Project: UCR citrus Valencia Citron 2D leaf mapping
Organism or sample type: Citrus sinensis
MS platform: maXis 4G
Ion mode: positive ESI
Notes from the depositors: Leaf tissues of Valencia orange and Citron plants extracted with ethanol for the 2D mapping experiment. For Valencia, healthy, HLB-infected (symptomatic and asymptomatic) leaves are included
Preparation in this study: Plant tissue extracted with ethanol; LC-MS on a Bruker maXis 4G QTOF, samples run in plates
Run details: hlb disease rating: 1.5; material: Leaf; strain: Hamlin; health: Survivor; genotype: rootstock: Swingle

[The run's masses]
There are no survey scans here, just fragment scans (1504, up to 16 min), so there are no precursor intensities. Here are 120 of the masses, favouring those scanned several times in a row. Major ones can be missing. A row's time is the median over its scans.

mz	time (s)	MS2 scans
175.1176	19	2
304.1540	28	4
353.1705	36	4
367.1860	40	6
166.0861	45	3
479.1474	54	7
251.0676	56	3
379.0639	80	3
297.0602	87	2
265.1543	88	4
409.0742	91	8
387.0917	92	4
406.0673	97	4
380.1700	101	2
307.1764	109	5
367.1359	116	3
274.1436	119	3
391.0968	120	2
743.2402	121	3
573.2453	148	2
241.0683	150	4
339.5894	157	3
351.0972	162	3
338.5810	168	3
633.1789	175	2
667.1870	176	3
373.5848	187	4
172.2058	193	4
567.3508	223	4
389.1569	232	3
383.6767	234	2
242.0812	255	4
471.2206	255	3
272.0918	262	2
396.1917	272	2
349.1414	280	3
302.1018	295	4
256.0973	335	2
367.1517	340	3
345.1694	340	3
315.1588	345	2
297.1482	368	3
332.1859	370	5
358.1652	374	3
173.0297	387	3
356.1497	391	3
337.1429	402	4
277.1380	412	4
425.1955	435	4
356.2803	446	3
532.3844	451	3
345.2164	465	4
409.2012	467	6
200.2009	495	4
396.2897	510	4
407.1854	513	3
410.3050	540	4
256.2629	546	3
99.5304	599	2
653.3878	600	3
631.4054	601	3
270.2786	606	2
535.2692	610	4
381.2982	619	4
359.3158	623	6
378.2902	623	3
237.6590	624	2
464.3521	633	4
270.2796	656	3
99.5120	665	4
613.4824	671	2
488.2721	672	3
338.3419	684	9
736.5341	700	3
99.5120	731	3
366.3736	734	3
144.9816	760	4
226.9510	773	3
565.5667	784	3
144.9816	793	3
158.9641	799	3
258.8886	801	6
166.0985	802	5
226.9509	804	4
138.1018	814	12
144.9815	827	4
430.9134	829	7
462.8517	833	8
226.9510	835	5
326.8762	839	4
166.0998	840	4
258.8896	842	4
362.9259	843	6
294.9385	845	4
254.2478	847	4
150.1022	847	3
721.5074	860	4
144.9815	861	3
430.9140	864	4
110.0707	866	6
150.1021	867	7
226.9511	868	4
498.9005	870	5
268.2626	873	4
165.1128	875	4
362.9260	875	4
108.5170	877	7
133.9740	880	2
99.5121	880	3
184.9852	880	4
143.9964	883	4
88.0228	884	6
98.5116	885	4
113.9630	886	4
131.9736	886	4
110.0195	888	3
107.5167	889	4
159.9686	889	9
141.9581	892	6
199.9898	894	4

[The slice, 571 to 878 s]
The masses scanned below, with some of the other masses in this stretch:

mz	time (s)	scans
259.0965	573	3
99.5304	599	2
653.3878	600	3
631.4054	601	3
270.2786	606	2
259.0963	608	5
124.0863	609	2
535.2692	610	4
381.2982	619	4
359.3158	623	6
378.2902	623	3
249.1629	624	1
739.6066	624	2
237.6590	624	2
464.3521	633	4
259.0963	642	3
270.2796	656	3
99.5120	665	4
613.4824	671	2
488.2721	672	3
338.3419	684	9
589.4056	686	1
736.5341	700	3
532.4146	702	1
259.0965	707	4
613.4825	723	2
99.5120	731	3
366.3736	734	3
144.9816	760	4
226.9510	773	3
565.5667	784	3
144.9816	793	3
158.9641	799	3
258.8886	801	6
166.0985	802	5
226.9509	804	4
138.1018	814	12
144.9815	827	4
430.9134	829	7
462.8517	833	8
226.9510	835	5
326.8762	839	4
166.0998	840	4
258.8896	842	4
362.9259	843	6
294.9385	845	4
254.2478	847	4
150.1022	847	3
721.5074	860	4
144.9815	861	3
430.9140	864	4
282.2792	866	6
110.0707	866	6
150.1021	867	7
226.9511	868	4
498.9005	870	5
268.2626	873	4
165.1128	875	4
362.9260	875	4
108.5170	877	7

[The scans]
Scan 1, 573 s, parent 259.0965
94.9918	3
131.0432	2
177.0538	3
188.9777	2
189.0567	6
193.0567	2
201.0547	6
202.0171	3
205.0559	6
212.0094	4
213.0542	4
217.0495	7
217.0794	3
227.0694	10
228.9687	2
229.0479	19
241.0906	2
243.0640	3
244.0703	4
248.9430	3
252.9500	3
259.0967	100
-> The ion is C15H15O4+. Confidence 0.99.
Peak assignments: m/z 177.0538 C10H9O3+ (loss of C5H6O) | m/z 201.0547 C12H9O3+ (loss of C3H6O) | m/z 213.0542 C13H9O3+ (loss of C2H6O) | m/z 217.0495 C12H9O4+ (loss of C3H6) | m/z 227.0694 C14H11O3+ (loss of CH4O) | m/z 229.0479 C13H9O4+ (loss of C2H6) | m/z 243.0640 C14H11O4+ (loss of CH4) | m/z 259.0967 C15H15O4+ precursor
Candidates for C15H14O4 [M+H]+, with the chance of each: Xanthoxyletin, COc1c2c(cc3oc(=O)ccc13)OC(C)(C)C=C2 0.23 | Alloxanthoxyletin, COc1cc2oc(=O)ccc2c2c1C=CC(C)(C)O2 0.12 | 5-Methoxyseselin, COc1cc2c(c3oc(=O)ccc13)C=CC(C)(C)O2 0.11 | 5-methoxy-2,2-dimethylpyrano[3,2-h]chromen-9-one, COc1cc2ccc(=O)oc2c2c1C=CC(C)(C)O2 0.07 | 4-methoxy-8,8-dimethylpyrano[2,3-f]chromen-2-one, COc1cc(=O)oc2c3c(ccc12)OC(C)(C)C=C3 0.04 | something else 0.43

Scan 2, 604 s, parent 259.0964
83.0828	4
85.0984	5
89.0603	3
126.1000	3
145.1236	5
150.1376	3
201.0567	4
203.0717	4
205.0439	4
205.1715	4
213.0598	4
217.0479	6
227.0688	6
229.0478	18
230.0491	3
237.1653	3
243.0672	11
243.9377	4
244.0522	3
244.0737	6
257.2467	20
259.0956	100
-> The ion is C15H15O4+.

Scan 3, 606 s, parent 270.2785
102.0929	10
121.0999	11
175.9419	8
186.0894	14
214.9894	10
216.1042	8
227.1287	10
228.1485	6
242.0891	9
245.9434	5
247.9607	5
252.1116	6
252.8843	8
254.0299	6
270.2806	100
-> Tentative composition C17H36NO+. This scan alone may not settle the call.

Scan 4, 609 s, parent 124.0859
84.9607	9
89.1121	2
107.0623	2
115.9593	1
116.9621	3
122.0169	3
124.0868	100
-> Tentative composition C6H10N3+. This scan alone may not settle the call.

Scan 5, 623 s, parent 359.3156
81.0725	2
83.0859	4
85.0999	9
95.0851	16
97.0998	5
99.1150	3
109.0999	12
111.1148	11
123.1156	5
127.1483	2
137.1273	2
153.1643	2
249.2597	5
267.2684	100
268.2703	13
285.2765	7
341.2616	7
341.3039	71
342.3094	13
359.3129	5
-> The ion is C21H43O4+. Confidence 1.00. Likely class: Glycerolipids.
Peak assignments: m/z 85.0999 C6H13+ | m/z 95.0851 C7H11+ | m/z 97.0998 C7H13+ | m/z 109.0999 C8H13+ | m/z 123.1156 C9H15+ | m/z 249.2597 C18H33+ | m/z 267.2684 C18H35O+ (loss of C3H8O3) | m/z 285.2765 C18H37O2+ (loss of C3H6O2) | m/z 341.3039 C21H41O3+ (loss of H2O) | m/z 359.3129 C21H43O4+ precursor

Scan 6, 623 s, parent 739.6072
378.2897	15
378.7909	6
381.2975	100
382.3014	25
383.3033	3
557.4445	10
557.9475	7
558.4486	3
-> The ion is C42H84NaO8+. Confidence 0.97.
Peak assignments: m/z 557.4445 C32H61O7+

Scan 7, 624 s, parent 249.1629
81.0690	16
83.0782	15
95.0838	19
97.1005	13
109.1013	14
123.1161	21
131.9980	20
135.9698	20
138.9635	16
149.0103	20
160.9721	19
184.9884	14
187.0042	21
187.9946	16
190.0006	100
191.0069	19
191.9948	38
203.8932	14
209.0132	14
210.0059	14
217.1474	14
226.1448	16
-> Small ions: 109.1013 C8H13+, 97.1005 C7H13+. Formula: undetermined. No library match.

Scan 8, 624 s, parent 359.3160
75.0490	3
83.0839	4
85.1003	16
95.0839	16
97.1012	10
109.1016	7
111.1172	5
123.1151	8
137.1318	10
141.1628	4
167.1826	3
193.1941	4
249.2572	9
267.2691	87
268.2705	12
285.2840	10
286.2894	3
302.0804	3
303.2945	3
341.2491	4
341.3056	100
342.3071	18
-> The ion is C21H43O4+. Confidence 1.00. Likely class: Glycerolipids.
Peak assignments: m/z 85.1003 C6H13+ | m/z 97.1012 C7H13+ | m/z 109.1016 C8H13+ | m/z 111.1172 C8H15+ | m/z 137.1318 C10H17+ | m/z 141.1628 C10H21+ | m/z 249.2572 C18H33+ | m/z 267.2691 C18H35O+ (loss of C3H8O3) | m/z 341.3056 C21H41O3+ (loss of H2O)

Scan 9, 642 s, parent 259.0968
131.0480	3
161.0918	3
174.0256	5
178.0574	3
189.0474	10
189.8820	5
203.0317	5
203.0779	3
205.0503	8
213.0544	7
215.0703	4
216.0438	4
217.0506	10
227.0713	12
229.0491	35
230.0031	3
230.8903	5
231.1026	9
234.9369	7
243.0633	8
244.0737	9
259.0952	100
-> The ion is C15H15O4+. Confidence 0.99.
Peak assignments: m/z 131.0480 C9H7O+ (loss of C6H8O3) | m/z 205.0503 C11H9O4+ (loss of C4H6) | m/z 213.0544 C13H9O3+ (loss of C2H6O) | m/z 215.0703 C13H11O3+ (loss of C2H4O) | m/z 217.0506 C12H9O4+ (loss of C3H6) | m/z 227.0713 C14H11O3+ (loss of CH4O) | m/z 229.0491 C13H9O4+ (loss of C2H6) | m/z 231.1026 C14H15O3+ (loss of CO) | m/z 243.0633 C14H11O4+ (loss of CH4) | m/z 259.0952 C15H15O4+ precursor
Candidates for C15H14O4 [M+H]+, with the chance of each: Xanthoxyletin, COc1c2c(cc3oc(=O)ccc13)OC(C)(C)C=C2 0.25 | Alloxanthoxyletin, COc1cc2oc(=O)ccc2c2c1C=CC(C)(C)O2 0.08 | 5-Methoxyseselin, COc1cc2c(c3oc(=O)ccc13)C=CC(C)(C)O2 0.06 | 4-methoxy-8,8-dimethylpyrano[2,3-f]chromen-2-one, COc1cc(=O)oc2c3c(ccc12)OC(C)(C)C=C3 0.05 | something else 0.56

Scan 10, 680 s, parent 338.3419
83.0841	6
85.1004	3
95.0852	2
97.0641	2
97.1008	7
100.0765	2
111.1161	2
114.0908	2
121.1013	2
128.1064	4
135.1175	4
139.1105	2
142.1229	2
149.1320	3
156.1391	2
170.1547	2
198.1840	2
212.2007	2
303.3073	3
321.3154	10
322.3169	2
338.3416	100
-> Lipid FA 22:1 amide (C22H43NO, [M+H]+), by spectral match. The chain is known only by its carbons and double bonds. Class: fatty acid amide.
Peak assignments: m/z 83.0841 C6H11+ | m/z 85.1004 C6H13+ | m/z 95.0852 C7H11+ | m/z 97.0641 C6H9O+ | m/z 97.1008 C7H13+ | m/z 100.0765 C5H10NO+ | m/z 111.1161 C8H15+ | m/z 114.0908 C6H12NO+ | m/z 121.1013 C9H13+ | m/z 128.1064 C7H14NO+ | m/z 135.1175 C10H15+ | m/z 139.1105 C9H15O+ (loss of C13H29N) | m/z 142.1229 C8H16NO+ (loss of C14H28) | m/z 149.1320 C11H17+ | m/z 156.1391 C9H18NO+ (loss of C13H26) | m/z 170.1547 C10H20NO+ (loss of C12H24) | m/z 198.1840 C12H24NO+ (loss of C10H20) | m/z 212.2007 C13H26NO+ (loss of C9H18) | m/z 321.3154 C22H41O+ (loss of NH3) | m/z 338.3416 C22H44NO+ precursor

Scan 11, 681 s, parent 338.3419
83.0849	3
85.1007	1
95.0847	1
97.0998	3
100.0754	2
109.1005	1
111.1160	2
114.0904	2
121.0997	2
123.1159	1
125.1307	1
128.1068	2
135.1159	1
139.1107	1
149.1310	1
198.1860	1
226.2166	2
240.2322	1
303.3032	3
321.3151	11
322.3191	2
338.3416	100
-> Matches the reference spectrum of FA 22:1 amide: C22H43NO, ion [M+H]+. The chain is known only by its carbons and double bonds. Compound class: fatty acid amide.
Peak assignments: m/z 83.0849 C6H11+ | m/z 85.1007 C6H13+ | m/z 95.0847 C7H11+ | m/z 97.0998 C7H13+ | m/z 100.0754 C5H10NO+ | m/z 109.1005 C8H13+ | m/z 111.1160 C8H15+ | m/z 114.0904 C6H12NO+ | m/z 121.0997 C9H13+ | m/z 123.1159 C9H15+ | m/z 128.1068 C7H14NO+ | m/z 135.1159 C10H15+ | m/z 139.1107 C9H15O+ (loss of C13H29N) | m/z 149.1310 C11H17+ | m/z 198.1860 C12H24NO+ (loss of C10H20) | m/z 226.2166 C14H28NO+ (loss of C8H16) | m/z 240.2322 C15H30NO+ (loss of C7H14) | m/z 303.3032 C22H39+ (loss of H2O + NH3) | m/z 321.3151 C22H41O+ (loss of NH3) | m/z 338.3416 C22H44NO+ precursor

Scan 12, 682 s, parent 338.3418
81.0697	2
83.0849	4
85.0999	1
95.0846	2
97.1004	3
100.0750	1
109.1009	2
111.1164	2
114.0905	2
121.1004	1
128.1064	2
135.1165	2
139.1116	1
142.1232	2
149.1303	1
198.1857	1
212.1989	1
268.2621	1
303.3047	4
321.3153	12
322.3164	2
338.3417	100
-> C22H43NO, seen as [M+H]+: FA 22:1 amide. Class: fatty acid amide.
Peak assignments: m/z 81.0697 C6H9+ | m/z 83.0849 C6H11+ | m/z 85.0999 C6H13+ | m/z 95.0846 C7H11+ | m/z 97.1004 C7H13+ | m/z 100.0750 C5H10NO+ | m/z 109.1009 C8H13+ | m/z 111.1164 C8H15+ | m/z 114.0905 C6H12NO+ | m/z 121.1004 C9H13+ | m/z 128.1064 C7H14NO+ | m/z 135.1165 C10H15+ | m/z 139.1116 C9H15O+ (loss of C13H29N) | m/z 142.1232 C8H16NO+ (loss of C14H28) | m/z 198.1857 C12H24NO+ (loss of C10H20) | m/z 212.1989 C13H26NO+ (loss of C9H18) | m/z 268.2621 C17H34NO+ (loss of C5H10) | m/z 303.3047 C22H39+ (loss of H2O + NH3) | m/z 321.3153 C22H41O+ (loss of NH3) | m/z 338.3417 C22H44NO+ precursor

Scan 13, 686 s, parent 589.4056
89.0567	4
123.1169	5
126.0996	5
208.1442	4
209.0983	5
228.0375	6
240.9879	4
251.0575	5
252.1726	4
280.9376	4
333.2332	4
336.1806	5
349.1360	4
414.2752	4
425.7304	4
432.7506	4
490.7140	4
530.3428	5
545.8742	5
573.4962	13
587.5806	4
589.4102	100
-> Small ions: 123.1169 C9H15+. Formula: undetermined. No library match.

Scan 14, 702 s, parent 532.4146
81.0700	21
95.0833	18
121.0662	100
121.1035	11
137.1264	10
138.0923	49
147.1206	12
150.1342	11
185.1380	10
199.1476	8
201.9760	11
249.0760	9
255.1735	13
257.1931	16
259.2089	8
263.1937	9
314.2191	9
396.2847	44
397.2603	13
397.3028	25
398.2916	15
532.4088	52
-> Small ions: 138.0923 C8H12NO+, 81.0700 C6H9+. Formula: undetermined. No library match.

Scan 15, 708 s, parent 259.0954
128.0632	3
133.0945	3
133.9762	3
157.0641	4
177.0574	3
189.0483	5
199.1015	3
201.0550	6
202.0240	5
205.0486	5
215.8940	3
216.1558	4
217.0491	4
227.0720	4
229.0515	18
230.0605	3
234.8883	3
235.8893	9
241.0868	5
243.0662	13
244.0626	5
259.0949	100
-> The ion is C15H15O4+. Confidence 0.97.
Peak assignments: m/z 157.0641 C11H9O+ (loss of C4H6O3) | m/z 201.0550 C12H9O3+ (loss of C3H6O) | m/z 205.0486 C11H9O4+ (loss of C4H6) | m/z 217.0491 C12H9O4+ (loss of C3H6) | m/z 227.0720 C14H11O3+ (loss of CH4O) | m/z 229.0515 C13H9O4+ (loss of C2H6) | m/z 241.0868 C15H13O3+ (loss of H2O) | m/z 243.0662 C14H11O4+ (loss of CH4) | m/z 259.0949 C15H15O4+ precursor
Candidates for C15H14O4 [M+H]+, with the chance of each: 5-Methoxyseselin, COc1cc2c(c3oc(=O)ccc13)C=CC(C)(C)O2 0.09 | Xanthoxyletin, COc1c2c(cc3oc(=O)ccc13)OC(C)(C)C=C2 0.08 | something else 0.83

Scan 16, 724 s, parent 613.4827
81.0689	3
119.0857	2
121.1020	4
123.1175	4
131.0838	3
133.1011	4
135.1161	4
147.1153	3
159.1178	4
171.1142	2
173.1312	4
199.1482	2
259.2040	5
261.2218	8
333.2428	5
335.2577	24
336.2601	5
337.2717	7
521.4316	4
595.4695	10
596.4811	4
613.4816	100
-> Ion C39H65O5+, likely [M+H]+ of C39H64O5; structure open. Confidence 0.92. Likely class: Glycerolipids.
Peak assignments: m/z 81.0689 C6H9+ | m/z 119.0857 C9H11+ | m/z 121.1020 C9H13+ | m/z 123.1175 C9H15+ | m/z 133.1011 C10H13+ | m/z 135.1161 C10H15+ | m/z 147.1153 C11H15+ | m/z 159.1178 C12H15+ | m/z 173.1312 C13H17+ | m/z 199.1482 C15H19+ | m/z 259.2040 C18H27O+ | m/z 261.2218 C18H29O+ | m/z 333.2428 C21H33O3+ | m/z 335.2577 C21H35O3+ | m/z 337.2717 C21H37O3+ | m/z 521.4316 C36H57O2+ (loss of C3H8O3) | m/z 595.4695 C39H63O4+ (loss of H2O) | m/z 613.4816 C39H65O5+ precursor

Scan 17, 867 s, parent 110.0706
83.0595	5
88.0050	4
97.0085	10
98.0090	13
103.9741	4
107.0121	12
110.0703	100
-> Tentative composition C5H8N3+.

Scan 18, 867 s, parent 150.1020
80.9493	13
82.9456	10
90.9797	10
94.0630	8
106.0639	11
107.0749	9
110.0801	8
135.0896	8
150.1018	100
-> Tentative composition C8H12N3+. This scan alone may not settle the call.

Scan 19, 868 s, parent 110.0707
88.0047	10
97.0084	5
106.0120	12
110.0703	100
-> Ion C5H8N3+, likely [M+H]+ of C5H7N3; structure open.

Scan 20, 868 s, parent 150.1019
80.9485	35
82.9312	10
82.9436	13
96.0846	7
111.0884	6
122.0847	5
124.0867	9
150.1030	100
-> Tentative composition C8H12N3+. This scan alone may not settle the call.

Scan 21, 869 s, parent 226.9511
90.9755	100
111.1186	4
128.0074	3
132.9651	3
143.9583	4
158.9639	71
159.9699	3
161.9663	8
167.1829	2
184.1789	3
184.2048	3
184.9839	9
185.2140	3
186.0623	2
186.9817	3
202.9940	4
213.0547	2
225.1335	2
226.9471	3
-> Likely salt cluster ion. Confidence 0.80.

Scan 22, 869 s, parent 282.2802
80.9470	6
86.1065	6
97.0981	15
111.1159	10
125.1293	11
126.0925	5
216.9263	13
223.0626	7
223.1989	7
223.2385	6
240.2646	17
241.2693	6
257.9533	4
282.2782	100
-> Tentative composition C18H36NO+.

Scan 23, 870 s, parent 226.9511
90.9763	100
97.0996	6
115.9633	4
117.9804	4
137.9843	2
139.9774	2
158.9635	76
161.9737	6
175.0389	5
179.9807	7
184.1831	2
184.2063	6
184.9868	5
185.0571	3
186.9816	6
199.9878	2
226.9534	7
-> Likely salt cluster ion. Confidence 0.80.

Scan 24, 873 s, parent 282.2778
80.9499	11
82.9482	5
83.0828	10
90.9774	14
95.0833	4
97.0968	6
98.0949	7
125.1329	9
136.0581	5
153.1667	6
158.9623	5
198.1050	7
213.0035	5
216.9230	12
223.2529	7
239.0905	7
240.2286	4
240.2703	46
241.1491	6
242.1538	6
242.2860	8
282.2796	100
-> Tentative composition C18H36NO+. This scan alone may not settle the call.

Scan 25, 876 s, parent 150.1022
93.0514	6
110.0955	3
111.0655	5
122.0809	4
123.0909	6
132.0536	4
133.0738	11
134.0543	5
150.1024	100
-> Tentative composition C8H12N3+. This scan alone may not settle the call.

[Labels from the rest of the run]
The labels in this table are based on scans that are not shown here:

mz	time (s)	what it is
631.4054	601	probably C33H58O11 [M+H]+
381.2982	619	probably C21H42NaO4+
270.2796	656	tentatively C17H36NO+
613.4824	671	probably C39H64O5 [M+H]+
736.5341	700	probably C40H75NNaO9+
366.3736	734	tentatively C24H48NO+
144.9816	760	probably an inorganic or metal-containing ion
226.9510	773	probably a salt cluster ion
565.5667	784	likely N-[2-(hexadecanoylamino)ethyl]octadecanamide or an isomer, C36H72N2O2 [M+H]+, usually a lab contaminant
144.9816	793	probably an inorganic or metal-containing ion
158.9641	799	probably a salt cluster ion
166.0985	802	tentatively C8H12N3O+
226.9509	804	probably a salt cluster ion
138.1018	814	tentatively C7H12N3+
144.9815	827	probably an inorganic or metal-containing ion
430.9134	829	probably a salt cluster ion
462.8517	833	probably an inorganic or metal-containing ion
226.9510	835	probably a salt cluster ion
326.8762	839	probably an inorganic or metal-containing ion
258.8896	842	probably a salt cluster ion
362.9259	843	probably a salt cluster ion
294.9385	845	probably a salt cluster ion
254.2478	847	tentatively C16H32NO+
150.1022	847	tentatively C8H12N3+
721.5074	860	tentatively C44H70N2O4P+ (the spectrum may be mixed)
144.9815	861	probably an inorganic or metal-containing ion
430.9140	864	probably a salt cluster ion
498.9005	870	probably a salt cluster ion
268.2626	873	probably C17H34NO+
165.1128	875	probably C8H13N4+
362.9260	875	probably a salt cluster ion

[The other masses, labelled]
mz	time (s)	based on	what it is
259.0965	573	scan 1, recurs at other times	C15H15O4+ (perhaps background, or a peak's tail)
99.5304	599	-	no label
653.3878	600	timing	probably [M+Na]+ of the molecule that gives 631.4054 (C33H58O11)
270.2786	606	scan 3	tentatively C17H36NO+
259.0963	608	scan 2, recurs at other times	probably C15H15O4+ (perhaps background, or a peak's tail)
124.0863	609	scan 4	tentatively C6H10N3+
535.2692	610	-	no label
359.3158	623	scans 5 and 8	C21H43O4+
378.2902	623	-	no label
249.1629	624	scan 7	no label
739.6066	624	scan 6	C42H84NaO8+
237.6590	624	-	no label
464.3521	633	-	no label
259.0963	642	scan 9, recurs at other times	C15H15O4+ (perhaps background, or a peak's tail)
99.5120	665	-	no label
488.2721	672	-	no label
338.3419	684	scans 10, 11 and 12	putatively FA 22:1 amide, C22H43NO [M+H]+, usually a lab contaminant
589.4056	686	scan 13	no label
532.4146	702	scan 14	no label
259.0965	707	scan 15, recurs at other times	C15H15O4+ (perhaps background, or a peak's tail)
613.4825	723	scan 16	probably C39H64O5 [M+H]+
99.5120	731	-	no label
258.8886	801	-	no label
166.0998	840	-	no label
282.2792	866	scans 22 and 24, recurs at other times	tentatively C18H36NO+ (perhaps background, or a peak's tail)
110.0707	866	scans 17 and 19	probably C5H7N3 [M+H]+
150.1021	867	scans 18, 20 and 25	tentatively C8H12N3+
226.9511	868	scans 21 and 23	probably a salt cluster ion
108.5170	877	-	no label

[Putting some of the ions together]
- At 601 s, 2 masses probably come from one molecule, C33H58O11: 631.4054 [M+H]+ and 653.3878 [M+Na]+.